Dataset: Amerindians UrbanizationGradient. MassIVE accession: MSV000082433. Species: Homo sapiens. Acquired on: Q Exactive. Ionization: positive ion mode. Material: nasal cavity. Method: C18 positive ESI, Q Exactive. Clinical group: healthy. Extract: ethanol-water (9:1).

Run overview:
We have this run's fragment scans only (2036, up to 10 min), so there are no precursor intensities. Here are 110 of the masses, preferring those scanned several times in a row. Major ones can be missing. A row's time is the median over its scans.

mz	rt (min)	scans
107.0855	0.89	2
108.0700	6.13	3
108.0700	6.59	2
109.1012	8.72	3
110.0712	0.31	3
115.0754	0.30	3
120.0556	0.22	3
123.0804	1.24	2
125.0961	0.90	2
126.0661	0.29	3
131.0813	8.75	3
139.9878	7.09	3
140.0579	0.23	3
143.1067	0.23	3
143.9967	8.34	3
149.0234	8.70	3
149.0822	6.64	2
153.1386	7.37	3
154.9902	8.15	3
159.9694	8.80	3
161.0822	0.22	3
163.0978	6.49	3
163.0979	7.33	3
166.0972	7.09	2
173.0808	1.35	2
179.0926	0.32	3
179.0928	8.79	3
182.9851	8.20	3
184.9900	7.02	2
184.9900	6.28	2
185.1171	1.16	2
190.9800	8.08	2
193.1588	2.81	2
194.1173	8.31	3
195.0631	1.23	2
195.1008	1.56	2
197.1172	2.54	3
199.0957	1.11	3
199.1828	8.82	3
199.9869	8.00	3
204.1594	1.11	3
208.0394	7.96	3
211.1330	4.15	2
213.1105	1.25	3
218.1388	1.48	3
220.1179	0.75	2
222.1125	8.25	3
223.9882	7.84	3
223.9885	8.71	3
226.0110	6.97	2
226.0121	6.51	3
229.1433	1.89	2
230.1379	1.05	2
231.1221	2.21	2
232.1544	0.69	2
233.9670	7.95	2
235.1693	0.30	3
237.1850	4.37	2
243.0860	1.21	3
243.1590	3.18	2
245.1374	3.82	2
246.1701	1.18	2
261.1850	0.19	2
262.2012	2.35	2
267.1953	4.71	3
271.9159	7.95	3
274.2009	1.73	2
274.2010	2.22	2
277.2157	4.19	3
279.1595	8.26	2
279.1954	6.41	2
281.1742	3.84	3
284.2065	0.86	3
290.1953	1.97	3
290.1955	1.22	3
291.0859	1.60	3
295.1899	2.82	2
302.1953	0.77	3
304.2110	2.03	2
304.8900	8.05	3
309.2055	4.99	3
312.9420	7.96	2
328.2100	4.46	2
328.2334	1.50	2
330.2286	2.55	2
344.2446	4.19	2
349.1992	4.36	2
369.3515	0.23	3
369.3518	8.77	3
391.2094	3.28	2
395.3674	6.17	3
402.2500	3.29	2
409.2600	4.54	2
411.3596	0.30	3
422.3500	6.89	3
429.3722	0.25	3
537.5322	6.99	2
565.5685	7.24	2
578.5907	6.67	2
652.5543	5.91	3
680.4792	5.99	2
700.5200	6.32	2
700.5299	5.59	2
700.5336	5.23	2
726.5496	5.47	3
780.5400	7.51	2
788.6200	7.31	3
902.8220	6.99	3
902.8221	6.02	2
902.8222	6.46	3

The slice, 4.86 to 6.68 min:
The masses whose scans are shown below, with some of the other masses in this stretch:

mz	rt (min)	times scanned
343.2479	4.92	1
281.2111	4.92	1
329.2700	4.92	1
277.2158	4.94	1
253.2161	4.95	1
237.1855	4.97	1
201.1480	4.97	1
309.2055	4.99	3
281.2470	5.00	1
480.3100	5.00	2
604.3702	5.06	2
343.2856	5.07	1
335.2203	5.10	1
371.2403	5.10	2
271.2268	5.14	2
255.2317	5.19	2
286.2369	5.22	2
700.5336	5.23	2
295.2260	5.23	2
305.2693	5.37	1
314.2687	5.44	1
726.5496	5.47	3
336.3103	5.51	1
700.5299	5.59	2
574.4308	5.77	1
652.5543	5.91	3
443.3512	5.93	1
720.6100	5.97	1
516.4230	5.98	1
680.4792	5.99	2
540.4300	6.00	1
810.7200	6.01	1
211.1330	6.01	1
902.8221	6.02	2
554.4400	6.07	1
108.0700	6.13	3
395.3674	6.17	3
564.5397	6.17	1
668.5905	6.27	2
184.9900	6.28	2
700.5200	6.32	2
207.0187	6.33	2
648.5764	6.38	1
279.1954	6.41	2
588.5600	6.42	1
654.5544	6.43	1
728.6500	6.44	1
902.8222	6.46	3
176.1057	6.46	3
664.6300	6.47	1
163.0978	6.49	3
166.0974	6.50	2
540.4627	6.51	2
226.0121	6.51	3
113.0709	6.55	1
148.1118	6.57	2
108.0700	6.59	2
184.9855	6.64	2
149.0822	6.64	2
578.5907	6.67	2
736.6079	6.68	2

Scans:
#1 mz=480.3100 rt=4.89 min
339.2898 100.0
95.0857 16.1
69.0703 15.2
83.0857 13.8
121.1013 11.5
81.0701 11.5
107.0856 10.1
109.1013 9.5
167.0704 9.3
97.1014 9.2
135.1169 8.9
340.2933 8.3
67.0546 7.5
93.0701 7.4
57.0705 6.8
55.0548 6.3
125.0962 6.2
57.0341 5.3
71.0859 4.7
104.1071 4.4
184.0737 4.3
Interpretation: lysophosphatidylethanolamine; LPE 18:1; C23H46NO7P; [M+H]+. Double-bond position and branching are not determined.
Peak assignments: m/z 55.0548 C4H7+ | m/z 57.0341 C3H5O+ | m/z 57.0705 C4H9+ | m/z 67.0546 C5H7+ | m/z 69.0703 C5H9+ | m/z 71.0859 C5H11+ | m/z 81.0701 C6H9+ | m/z 83.0857 C6H11+ | m/z 93.0701 C7H9+ | m/z 95.0857 C7H11+ | m/z 97.1014 C7H13+ | m/z 107.0856 C8H11+ | m/z 109.1013 C8H13+ | m/z 135.1169 C10H15+ | m/z 167.0704 C9H11O3+ | m/z 339.2898 C21H39O3+

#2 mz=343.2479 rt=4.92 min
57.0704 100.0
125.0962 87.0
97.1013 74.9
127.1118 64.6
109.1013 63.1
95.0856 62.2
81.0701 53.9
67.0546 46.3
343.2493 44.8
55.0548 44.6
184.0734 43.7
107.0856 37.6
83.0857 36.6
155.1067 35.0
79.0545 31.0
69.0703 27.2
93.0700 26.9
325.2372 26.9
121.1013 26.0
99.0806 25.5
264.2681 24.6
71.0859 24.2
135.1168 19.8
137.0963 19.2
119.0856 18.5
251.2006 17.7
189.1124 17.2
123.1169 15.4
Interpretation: Level 4: C19H35O5+.
Peak assignments: m/z 55.0548 C4H7+ | m/z 57.0704 C4H9+ | m/z 67.0546 C5H7+ | m/z 69.0703 C5H9+ | m/z 71.0859 C5H11+ | m/z 79.0545 C6H7+ | m/z 81.0701 C6H9+ | m/z 83.0857 C6H11+ | m/z 93.0700 C7H9+ | m/z 95.0856 C7H11+ | m/z 97.1013 C7H13+ | m/z 99.0806 C6H11O+ | m/z 107.0856 C8H11+ | m/z 109.1013 C8H13+ | m/z 119.0856 C9H11+ | m/z 123.1169 C9H15+ | m/z 127.1118 C8H15O+ | m/z 135.1168 C10H15+ | m/z 137.0963 C9H13O+ | m/z 155.1067 C9H15O2+ | m/z 189.1124 C9H17O4+ | m/z 251.2006 C16H27O2+ (loss of C3H8O3) | m/z 325.2372 C19H33O4+ (loss of H2O) | m/z 343.2493 C19H35O5+ precursor

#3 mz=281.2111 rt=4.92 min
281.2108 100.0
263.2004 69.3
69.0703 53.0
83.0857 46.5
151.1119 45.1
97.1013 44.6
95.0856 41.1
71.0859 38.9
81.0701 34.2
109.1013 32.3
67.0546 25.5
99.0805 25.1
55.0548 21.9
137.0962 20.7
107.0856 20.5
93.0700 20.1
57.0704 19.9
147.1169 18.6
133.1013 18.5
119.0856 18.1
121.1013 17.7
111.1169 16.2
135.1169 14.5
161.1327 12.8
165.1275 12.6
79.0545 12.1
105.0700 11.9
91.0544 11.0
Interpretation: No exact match. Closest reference: FA 18:2;O ([M+H-H2O]+ 279.2319), shifted by +1.9793 (+O -CH2). Ion formula C17H29O3+. The scaffold is a hypothesis.
Peak assignments: m/z 55.0548 C4H7+ | m/z 57.0704 C4H9+ | m/z 67.0546 C5H7+ | m/z 69.0703 C5H9+ | m/z 71.0859 C5H11+ | m/z 79.0545 C6H7+ | m/z 81.0701 C6H9+ | m/z 83.0857 C6H11+ | m/z 91.0544 C7H7+ | m/z 93.0700 C7H9+ | m/z 95.0856 C7H11+ | m/z 97.1013 C7H13+ | m/z 99.0805 C6H11O+ | m/z 105.0700 C8H9+ | m/z 107.0856 C8H11+ | m/z 109.1013 C8H13+ | m/z 111.1169 C8H15+ | m/z 119.0856 C9H11+ | m/z 135.1169 C10H15+ | m/z 137.0962 C9H13O+ | m/z 147.1169 C11H15+ | m/z 151.1119 C10H15O+ | m/z 161.1327 C12H17+ | m/z 165.1275 C11H17O+ | m/z 263.2004 C17H27O2+ (loss of H2O) | m/z 281.2108 C17H29O3+ precursor

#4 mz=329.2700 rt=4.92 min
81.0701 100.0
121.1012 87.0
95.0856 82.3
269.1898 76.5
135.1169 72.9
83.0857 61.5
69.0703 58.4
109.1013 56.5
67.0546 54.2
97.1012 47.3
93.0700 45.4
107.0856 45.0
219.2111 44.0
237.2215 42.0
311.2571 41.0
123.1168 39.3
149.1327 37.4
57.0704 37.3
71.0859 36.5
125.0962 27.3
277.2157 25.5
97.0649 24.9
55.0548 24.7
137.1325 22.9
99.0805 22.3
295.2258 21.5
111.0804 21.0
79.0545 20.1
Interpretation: [M+H]+ of MG 16:1, C19H36O4.
Peak assignments: m/z 55.0548 C4H7+ | m/z 57.0704 C4H9+ | m/z 67.0546 C5H7+ | m/z 69.0703 C5H9+ | m/z 71.0859 C5H11+ | m/z 79.0545 C6H7+ | m/z 81.0701 C6H9+ | m/z 83.0857 C6H11+ | m/z 93.0700 C7H9+ | m/z 95.0856 C7H11+ | m/z 97.0649 C6H9O+ | m/z 97.1012 C7H13+ | m/z 99.0805 C6H11O+ | m/z 107.0856 C8H11+ | m/z 109.1013 C8H13+ | m/z 111.0804 C7H11O+ | m/z 123.1168 C9H15+ | m/z 135.1169 C10H15+ | m/z 137.1325 C10H17+ | m/z 149.1327 C11H17+ | m/z 219.2111 C16H27+ | m/z 237.2215 C16H29O+ (loss of C3H8O3) | m/z 277.2157 C18H29O2+ | m/z 295.2258 C18H31O3+ | m/z 311.2571 C19H35O3+ (loss of H2O)

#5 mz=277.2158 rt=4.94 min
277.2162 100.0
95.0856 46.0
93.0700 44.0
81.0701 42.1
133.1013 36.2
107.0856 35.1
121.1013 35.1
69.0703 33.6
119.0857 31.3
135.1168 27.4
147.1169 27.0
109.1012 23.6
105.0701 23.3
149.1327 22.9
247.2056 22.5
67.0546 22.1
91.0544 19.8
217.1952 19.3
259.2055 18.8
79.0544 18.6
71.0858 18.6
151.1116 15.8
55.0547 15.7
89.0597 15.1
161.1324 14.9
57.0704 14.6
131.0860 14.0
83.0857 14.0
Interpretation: Composition C18H29O2+; not identified further. Class: Fatty Acyls.
Peak assignments: m/z 55.0547 C4H7+ | m/z 57.0704 C4H9+ | m/z 67.0546 C5H7+ | m/z 69.0703 C5H9+ | m/z 71.0858 C5H11+ | m/z 79.0544 C6H7+ | m/z 81.0701 C6H9+ | m/z 83.0857 C6H11+ | m/z 91.0544 C7H7+ | m/z 93.0700 C7H9+ | m/z 95.0856 C7H11+ | m/z 105.0701 C8H9+ | m/z 107.0856 C8H11+ | m/z 109.1012 C8H13+ | m/z 119.0857 C9H11+ | m/z 131.0860 C10H11+ | m/z 135.1168 C10H15+ | m/z 147.1169 C11H15+ | m/z 149.1327 C11H17+ | m/z 151.1116 C10H15O+ | m/z 161.1324 C12H17+ | m/z 217.1952 C16H25+ (loss of C2H4O2) | m/z 247.2056 C17H27O+ (loss of CH2O) | m/z 259.2055 C18H27O+ (loss of H2O) | m/z 277.2162 C18H29O2+ precursor

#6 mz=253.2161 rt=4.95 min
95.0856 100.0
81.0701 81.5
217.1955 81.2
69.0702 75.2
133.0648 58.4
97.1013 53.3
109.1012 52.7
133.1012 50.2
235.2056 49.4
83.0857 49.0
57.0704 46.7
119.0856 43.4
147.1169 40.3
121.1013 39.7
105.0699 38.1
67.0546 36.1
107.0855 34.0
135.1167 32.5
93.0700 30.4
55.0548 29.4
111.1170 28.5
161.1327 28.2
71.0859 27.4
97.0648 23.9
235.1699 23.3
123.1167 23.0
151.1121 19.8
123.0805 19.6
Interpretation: Composition C16H29O2+; not identified further. Class: Fatty Acyls.
Peak assignments: m/z 55.0548 C4H7+ | m/z 57.0704 C4H9+ | m/z 67.0546 C5H7+ | m/z 69.0702 C5H9+ | m/z 71.0859 C5H11+ | m/z 81.0701 C6H9+ | m/z 83.0857 C6H11+ | m/z 93.0700 C7H9+ | m/z 95.0856 C7H11+ | m/z 97.0648 C6H9O+ | m/z 97.1013 C7H13+ | m/z 105.0699 C8H9+ | m/z 107.0855 C8H11+ | m/z 109.1012 C8H13+ | m/z 111.1170 C8H15+ | m/z 119.0856 C9H11+ | m/z 123.1167 C9H15+ | m/z 135.1167 C10H15+ | m/z 151.1121 C10H15O+ | m/z 217.1955 C16H25+ (loss of 2 H2O) | m/z 235.2056 C16H27O+ (loss of H2O)

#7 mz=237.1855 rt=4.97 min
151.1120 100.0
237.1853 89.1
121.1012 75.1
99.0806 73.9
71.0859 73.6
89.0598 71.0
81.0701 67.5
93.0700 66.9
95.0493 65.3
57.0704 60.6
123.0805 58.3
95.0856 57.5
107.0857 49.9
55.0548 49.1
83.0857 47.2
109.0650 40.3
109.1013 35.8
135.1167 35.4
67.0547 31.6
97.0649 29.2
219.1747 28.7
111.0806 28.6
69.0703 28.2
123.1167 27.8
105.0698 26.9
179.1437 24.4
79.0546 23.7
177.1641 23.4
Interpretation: C15H25O2+; most likely C15H24O2 as [M+H]+. No structure assigned.
Peak assignments: m/z 55.0548 C4H7+ | m/z 57.0704 C4H9+ | m/z 67.0547 C5H7+ | m/z 69.0703 C5H9+ | m/z 71.0859 C5H11+ | m/z 79.0546 C6H7+ | m/z 81.0701 C6H9+ | m/z 83.0857 C6H11+ | m/z 93.0700 C7H9+ | m/z 95.0493 C6H7O+ | m/z 95.0856 C7H11+ | m/z 97.0649 C6H9O+ | m/z 99.0806 C6H11O+ | m/z 105.0698 C8H9+ | m/z 107.0857 C8H11+ | m/z 109.0650 C7H9O+ | m/z 109.1013 C8H13+ | m/z 111.0806 C7H11O+ | m/z 123.1167 C9H15+ | m/z 135.1167 C10H15+ | m/z 151.1120 C10H15O+ (loss of C5H10O) | m/z 177.1641 C13H21+ (loss of C2H4O2) | m/z 179.1437 C12H19O+ (loss of C3H6O) | m/z 219.1747 C15H23O+ (loss of H2O) | m/z 237.1853 C15H25O2+ precursor

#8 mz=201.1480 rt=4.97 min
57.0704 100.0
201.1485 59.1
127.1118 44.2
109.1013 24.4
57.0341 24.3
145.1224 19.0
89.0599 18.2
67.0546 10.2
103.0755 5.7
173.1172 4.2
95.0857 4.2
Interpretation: Composition C11H21O3+; not identified further.
Peak assignments: m/z 57.0341 C3H5O+ | m/z 57.0704 C4H9+ | m/z 67.0546 C5H7+ | m/z 95.0857 C7H11+ | m/z 103.0755 C5H11O2+ (loss of C6H10O) | m/z 109.1013 C8H13+ (loss of C3H8O3) | m/z 127.1118 C8H15O+ (loss of C3H6O2) | m/z 145.1224 C8H17O2+ (loss of C3H4O) | m/z 173.1172 C9H17O3+ (loss of C2H4) | m/z 201.1485 C11H21O3+ precursor

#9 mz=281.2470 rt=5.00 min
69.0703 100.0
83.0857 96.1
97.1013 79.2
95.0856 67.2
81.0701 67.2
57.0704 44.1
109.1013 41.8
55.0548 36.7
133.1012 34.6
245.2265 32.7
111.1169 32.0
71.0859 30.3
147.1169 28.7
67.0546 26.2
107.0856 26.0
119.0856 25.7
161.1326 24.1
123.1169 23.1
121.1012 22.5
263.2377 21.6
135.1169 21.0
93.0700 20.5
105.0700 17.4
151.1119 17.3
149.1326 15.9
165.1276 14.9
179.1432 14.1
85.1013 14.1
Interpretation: Composition C18H33O2+; not identified further. Class: Fatty Acyls.
Peak assignments: m/z 55.0548 C4H7+ | m/z 57.0704 C4H9+ | m/z 67.0546 C5H7+ | m/z 69.0703 C5H9+ | m/z 71.0859 C5H11+ | m/z 81.0701 C6H9+ | m/z 83.0857 C6H11+ | m/z 85.1013 C6H13+ | m/z 93.0700 C7H9+ | m/z 95.0856 C7H11+ | m/z 97.1013 C7H13+ | m/z 105.0700 C8H9+ | m/z 107.0856 C8H11+ | m/z 109.1013 C8H13+ | m/z 111.1169 C8H15+ | m/z 119.0856 C9H11+ | m/z 123.1169 C9H15+ | m/z 135.1169 C10H15+ | m/z 147.1169 C11H15+ | m/z 149.1326 C11H17+ | m/z 151.1119 C10H15O+ | m/z 165.1276 C11H17O+ | m/z 179.1432 C12H19O+ | m/z 245.2265 C18H29+ (loss of 2 H2O) | m/z 263.2377 C18H31O+ (loss of H2O)

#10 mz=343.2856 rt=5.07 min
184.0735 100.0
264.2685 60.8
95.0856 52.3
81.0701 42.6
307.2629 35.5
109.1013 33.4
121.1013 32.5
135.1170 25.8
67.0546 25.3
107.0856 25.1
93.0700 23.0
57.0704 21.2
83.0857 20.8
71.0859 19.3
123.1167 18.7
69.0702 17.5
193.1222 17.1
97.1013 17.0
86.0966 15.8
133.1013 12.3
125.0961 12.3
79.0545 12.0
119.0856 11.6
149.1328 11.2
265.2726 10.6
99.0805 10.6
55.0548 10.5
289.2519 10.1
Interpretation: Low-mass fragments fit 135.1170 C10H15+, 123.1167 C9H15+, 119.0856 C9H11+, 109.1013 C8H13+, 107.0856 C8H11+, 99.0805 C6H11O+, 97.1013 C7H13+, 95.0856 C7H11+, 93.0700 C7H9+, 86.0966 C5H12N+, 83.0857 C6H11+, 81.0701 C6H9+, 79.0545 C6H7+, 71.0859 C5H11+, 69.0702 C5H9+, 67.0546 C5H7+, 57.0704 C4H9+, 55.0548 C4H7+. Formula candidates: C21H35N4+ 0.09.

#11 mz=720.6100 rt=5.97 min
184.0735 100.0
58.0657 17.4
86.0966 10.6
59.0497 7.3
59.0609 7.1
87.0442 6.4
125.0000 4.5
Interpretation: Low-mass fragments fit 87.0442 C4H7O2+, 86.0966 C5H12N+, 59.0609 C2H7N2+, 59.0497 C3H7O+, 58.0657 C3H8N+.

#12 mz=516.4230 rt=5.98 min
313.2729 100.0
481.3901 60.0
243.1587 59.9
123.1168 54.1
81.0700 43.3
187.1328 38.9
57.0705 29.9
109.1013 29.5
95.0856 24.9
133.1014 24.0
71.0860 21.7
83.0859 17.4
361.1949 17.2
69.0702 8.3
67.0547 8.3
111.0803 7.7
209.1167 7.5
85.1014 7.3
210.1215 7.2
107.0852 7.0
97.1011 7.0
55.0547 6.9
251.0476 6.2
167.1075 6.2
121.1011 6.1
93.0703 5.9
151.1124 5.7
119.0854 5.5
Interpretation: Ion formula probably C29H58NO6+.
Peak assignments: m/z 55.0547 C4H7+ | m/z 57.0705 C4H9+ | m/z 67.0547 C5H7+ | m/z 69.0702 C5H9+ | m/z 71.0860 C5H11+ | m/z 81.0700 C6H9+ | m/z 83.0859 C6H11+ | m/z 85.1014 C6H13+ | m/z 93.0703 C7H9+ | m/z 95.0856 C7H11+ | m/z 97.1011 C7H13+ | m/z 107.0852 C8H11+ | m/z 109.1013 C8H13+ | m/z 111.0803 C7H11O+ | m/z 119.0854 C9H11+ | m/z 123.1168 C9H15+ | m/z 151.1124 C10H15O+ | m/z 167.1075 C10H15O2+ | m/z 187.1328 C10H19O3+ | m/z 209.1167 C12H17O3+ | m/z 243.1587 C13H23O4+ | m/z 313.2729 C19H37O3+ | m/z 481.3901 C29H53O5+ (loss of H2O + NH3)

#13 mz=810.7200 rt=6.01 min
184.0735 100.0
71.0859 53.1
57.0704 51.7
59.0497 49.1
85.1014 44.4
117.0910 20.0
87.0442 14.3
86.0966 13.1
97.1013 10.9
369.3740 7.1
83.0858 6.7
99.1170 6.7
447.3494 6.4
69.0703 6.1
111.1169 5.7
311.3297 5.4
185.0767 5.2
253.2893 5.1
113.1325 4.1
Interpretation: Low-mass fragments fit 111.1169 C8H15+, 99.1170 C7H15+, 97.1013 C7H13+, 87.0442 C4H7O2+, 86.0966 C5H12N+, 85.1014 C6H13+, 83.0858 C6H11+, 71.0859 C5H11+, 69.0703 C5H9+, 59.0497 C3H7O+, 57.0704 C4H9+.

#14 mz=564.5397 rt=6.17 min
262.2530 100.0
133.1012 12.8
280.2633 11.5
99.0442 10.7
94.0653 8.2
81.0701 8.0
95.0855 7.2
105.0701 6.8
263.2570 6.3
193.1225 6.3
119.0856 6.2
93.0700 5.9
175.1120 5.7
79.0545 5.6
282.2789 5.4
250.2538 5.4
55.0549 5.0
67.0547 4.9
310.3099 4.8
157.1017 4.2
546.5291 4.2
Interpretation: Low-mass fragments fit 119.0856 C9H11+, 105.0701 C8H9+, 99.0442 C5H7O2+, 95.0855 C7H11+, 94.0653 C6H8N+, 93.0700 C7H9+, 81.0701 C6H9+, 79.0545 C6H7+.

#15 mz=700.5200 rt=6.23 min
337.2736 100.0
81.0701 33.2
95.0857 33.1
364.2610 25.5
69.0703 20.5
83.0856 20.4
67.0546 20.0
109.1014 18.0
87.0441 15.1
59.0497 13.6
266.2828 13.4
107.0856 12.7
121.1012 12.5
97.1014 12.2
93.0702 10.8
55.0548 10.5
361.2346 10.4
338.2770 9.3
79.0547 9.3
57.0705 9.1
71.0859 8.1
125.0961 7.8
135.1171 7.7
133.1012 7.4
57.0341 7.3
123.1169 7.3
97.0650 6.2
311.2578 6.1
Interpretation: Low-mass fragments fit 135.1171 C10H15+, 123.1169 C9H15+, 109.1014 C8H13+, 107.0856 C8H11+, 97.1014 C7H13+, 97.0650 C6H9O+, 95.0857 C7H11+, 93.0702 C7H9+, 87.0441 C4H7O2+, 83.0856 C6H11+, 81.0701 C6H9+, 79.0547 C6H7+, 71.0859 C5H11+, 69.0703 C5H9+, 67.0546 C5H7+, 59.0497 C3H7O+, 57.0705 C4H9+, 57.0341 C3H5O+, 55.0548 C4H7+.

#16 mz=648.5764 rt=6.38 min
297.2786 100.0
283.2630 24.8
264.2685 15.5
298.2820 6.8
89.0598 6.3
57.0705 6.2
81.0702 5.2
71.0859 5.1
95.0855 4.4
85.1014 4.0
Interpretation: Formula candidates: C37H78NO7+ 0.51. Top candidate: [M+NH4]+ of C37H74O7. Assuming C37H78NO7+: fragments: 297.2786 C19H37O2+, 283.2630 C18H35O2+, 264.2685 C18H34N+, 95.0855 C7H11+, 85.1014 C6H13+, 81.0702 C6H9+, 71.0859 C5H11+, 57.0705 C4H9+.

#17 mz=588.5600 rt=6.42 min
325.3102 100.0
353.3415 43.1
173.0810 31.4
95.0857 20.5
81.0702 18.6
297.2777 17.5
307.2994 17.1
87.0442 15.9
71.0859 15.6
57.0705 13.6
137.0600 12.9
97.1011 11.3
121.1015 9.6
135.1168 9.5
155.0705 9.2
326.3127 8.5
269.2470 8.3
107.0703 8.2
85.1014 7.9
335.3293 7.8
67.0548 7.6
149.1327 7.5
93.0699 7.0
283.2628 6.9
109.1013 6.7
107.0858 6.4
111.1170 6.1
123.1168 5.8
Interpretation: Low-mass fragments fit 155.0705 C8H11O3+, 149.1327 C11H17+, 135.1168 C10H15+, 123.1168 C9H15+, 111.1170 C8H15+, 109.1013 C8H13+, 107.0858 C8H11+, 107.0703 C4H11O3+, 97.1011 C7H13+, 95.0857 C7H11+, 93.0699 C7H9+, 87.0442 C4H7O2+, 85.1014 C6H13+, 81.0702 C6H9+, 71.0859 C5H11+, 67.0548 C5H7+, 57.0705 C4H9+.

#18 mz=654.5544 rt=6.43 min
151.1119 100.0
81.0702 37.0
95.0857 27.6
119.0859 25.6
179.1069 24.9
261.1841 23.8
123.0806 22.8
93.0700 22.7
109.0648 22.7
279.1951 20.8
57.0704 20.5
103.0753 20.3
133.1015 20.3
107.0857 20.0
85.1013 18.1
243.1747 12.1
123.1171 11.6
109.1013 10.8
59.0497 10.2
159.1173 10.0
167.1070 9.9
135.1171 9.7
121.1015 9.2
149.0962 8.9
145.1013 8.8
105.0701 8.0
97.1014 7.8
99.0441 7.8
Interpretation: C35H76NO9+; most likely C35H72O9 as [M+NH4]+. No structure assigned. A better scan would help confirm this.
Candidates for C35H72O9 [M+NH4]+, with the chance of each: CCCCCCCCCCCCCCCCCCOCCOCCOCCOCCOCCOCCOCCOCCOC (0.30) | something else (0.70)
Peak assignments: m/z 57.0704 C4H9+ | m/z 59.0497 C3H7O+ | m/z 81.0702 C6H9+ | m/z 85.1013 C6H13+ | m/z 93.0700 C7H9+ | m/z 95.0857 C7H11+ | m/z 97.1014 C7H13+ | m/z 99.0441 C5H7O2+ | m/z 103.0753 C5H11O2+ | m/z 105.0701 C8H9+ | m/z 107.0857 C8H11+ | m/z 109.0648 C7H9O+ | m/z 109.1013 C8H13+ | m/z 119.0859 C9H11+ | m/z 123.1171 C9H15+ | m/z 135.1171 C10H15+ | m/z 145.1013 C11H13+ | m/z 149.0962 C10H13O+ | m/z 151.1119 C10H15O+ | m/z 159.1173 C12H15+ | m/z 167.1070 C10H15O2+ | m/z 179.1069 C11H15O2+ | m/z 243.1747 C17H23O+ | m/z 261.1841 C17H25O2+ | m/z 279.1951 C17H27O3+

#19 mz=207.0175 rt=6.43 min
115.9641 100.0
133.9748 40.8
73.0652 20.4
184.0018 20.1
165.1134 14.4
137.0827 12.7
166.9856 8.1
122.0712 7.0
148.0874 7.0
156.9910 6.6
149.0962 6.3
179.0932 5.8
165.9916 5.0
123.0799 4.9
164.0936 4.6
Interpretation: Likely inorganic or metal-containing ion. A better scan would help confirm this.

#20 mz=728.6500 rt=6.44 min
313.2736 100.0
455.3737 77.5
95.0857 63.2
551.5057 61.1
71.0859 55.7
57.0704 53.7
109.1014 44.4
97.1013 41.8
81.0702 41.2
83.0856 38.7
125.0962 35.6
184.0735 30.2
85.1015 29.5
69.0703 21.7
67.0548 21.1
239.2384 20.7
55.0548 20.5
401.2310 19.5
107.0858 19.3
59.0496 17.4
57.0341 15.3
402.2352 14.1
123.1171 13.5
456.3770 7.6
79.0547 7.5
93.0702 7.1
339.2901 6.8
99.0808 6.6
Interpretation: Low-mass fragments fit 123.1171 C9H15+, 109.1014 C8H13+, 107.0858 C8H11+, 99.0808 C6H11O+, 97.1013 C7H13+, 95.0857 C7H11+, 93.0702 C7H9+, 85.1015 C6H13+, 83.0856 C6H11+, 81.0702 C6H9+, 79.0547 C6H7+, 71.0859 C5H11+, 69.0703 C5H9+, 67.0548 C5H7+, 59.0496 C3H7O+, 57.0704 C4H9+, 57.0341 C3H5O+, 55.0548 C4H7+.

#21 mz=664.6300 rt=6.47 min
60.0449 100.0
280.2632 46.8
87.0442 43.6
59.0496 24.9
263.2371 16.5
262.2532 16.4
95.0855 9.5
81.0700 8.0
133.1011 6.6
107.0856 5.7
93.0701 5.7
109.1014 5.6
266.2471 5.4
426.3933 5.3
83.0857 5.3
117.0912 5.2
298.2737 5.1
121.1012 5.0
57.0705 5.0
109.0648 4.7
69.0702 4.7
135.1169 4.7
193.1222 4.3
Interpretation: Low-mass fragments fit 117.0912 C6H13O2+, 109.1014 C8H13+, 107.0856 C8H11+, 95.0855 C7H11+, 93.0701 C7H9+, 87.0442 C4H7O2+, 83.0857 C6H11+, 81.0700 C6H9+, 60.0449 C2H6NO+, 59.0496 C3H7O+, 57.0705 C4H9+.

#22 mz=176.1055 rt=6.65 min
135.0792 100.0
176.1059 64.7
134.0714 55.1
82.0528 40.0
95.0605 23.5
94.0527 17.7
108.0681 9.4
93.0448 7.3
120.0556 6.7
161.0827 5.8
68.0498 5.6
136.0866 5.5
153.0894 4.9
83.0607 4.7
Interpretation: Ion formula probably C9H15NNaO+. Another ion of the same compound would help confirm this.

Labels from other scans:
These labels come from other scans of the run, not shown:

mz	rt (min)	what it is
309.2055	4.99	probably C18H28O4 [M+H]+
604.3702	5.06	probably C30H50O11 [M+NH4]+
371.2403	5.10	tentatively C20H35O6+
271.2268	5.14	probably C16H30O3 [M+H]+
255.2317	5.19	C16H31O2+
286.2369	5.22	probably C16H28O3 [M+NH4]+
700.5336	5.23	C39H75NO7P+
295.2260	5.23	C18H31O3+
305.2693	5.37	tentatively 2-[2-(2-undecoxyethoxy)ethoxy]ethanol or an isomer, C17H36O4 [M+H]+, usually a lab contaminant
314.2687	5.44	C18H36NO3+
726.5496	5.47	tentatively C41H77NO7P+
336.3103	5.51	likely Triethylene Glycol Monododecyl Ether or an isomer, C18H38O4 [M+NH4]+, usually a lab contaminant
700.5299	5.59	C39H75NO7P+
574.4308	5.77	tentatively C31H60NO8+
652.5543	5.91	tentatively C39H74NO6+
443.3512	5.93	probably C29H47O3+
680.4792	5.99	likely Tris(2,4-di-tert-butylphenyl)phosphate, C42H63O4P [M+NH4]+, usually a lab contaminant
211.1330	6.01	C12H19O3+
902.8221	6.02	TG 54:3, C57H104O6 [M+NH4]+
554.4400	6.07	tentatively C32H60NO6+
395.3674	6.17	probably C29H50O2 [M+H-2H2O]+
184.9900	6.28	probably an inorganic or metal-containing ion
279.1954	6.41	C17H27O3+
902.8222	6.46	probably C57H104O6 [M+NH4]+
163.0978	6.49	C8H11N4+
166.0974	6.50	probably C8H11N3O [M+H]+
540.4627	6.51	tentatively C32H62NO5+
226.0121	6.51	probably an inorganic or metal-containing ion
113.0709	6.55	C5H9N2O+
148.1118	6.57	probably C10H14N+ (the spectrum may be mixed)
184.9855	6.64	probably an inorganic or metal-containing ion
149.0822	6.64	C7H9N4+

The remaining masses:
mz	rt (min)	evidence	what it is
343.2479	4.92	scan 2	C19H35O5+
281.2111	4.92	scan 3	C17H29O3+
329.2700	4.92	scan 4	MG 16:1, C19H36O4 [M+H]+
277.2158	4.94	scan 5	C18H29O2+
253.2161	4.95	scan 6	C16H29O2+
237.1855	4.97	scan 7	probably C15H24O2 [M+H]+
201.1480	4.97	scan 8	C11H21O3+
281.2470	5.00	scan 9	C18H33O2+
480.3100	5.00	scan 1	LPE 18:1, C23H46NO7P [M+H]+
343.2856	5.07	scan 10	no label
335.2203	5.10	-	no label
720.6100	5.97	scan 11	no label
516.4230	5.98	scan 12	tentatively C29H58NO6+
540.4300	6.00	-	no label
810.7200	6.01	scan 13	no label
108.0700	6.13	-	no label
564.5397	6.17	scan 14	no label
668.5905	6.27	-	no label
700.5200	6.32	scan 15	no label
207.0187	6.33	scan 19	probably an inorganic or metal-containing ion
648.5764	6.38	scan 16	no label
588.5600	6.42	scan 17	no label
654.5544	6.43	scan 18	probably C35H72O9 [M+NH4]+
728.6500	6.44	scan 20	no label
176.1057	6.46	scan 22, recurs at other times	tentatively C9H15NNaO+ (perhaps background, or a peak's tail)
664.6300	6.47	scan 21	no label
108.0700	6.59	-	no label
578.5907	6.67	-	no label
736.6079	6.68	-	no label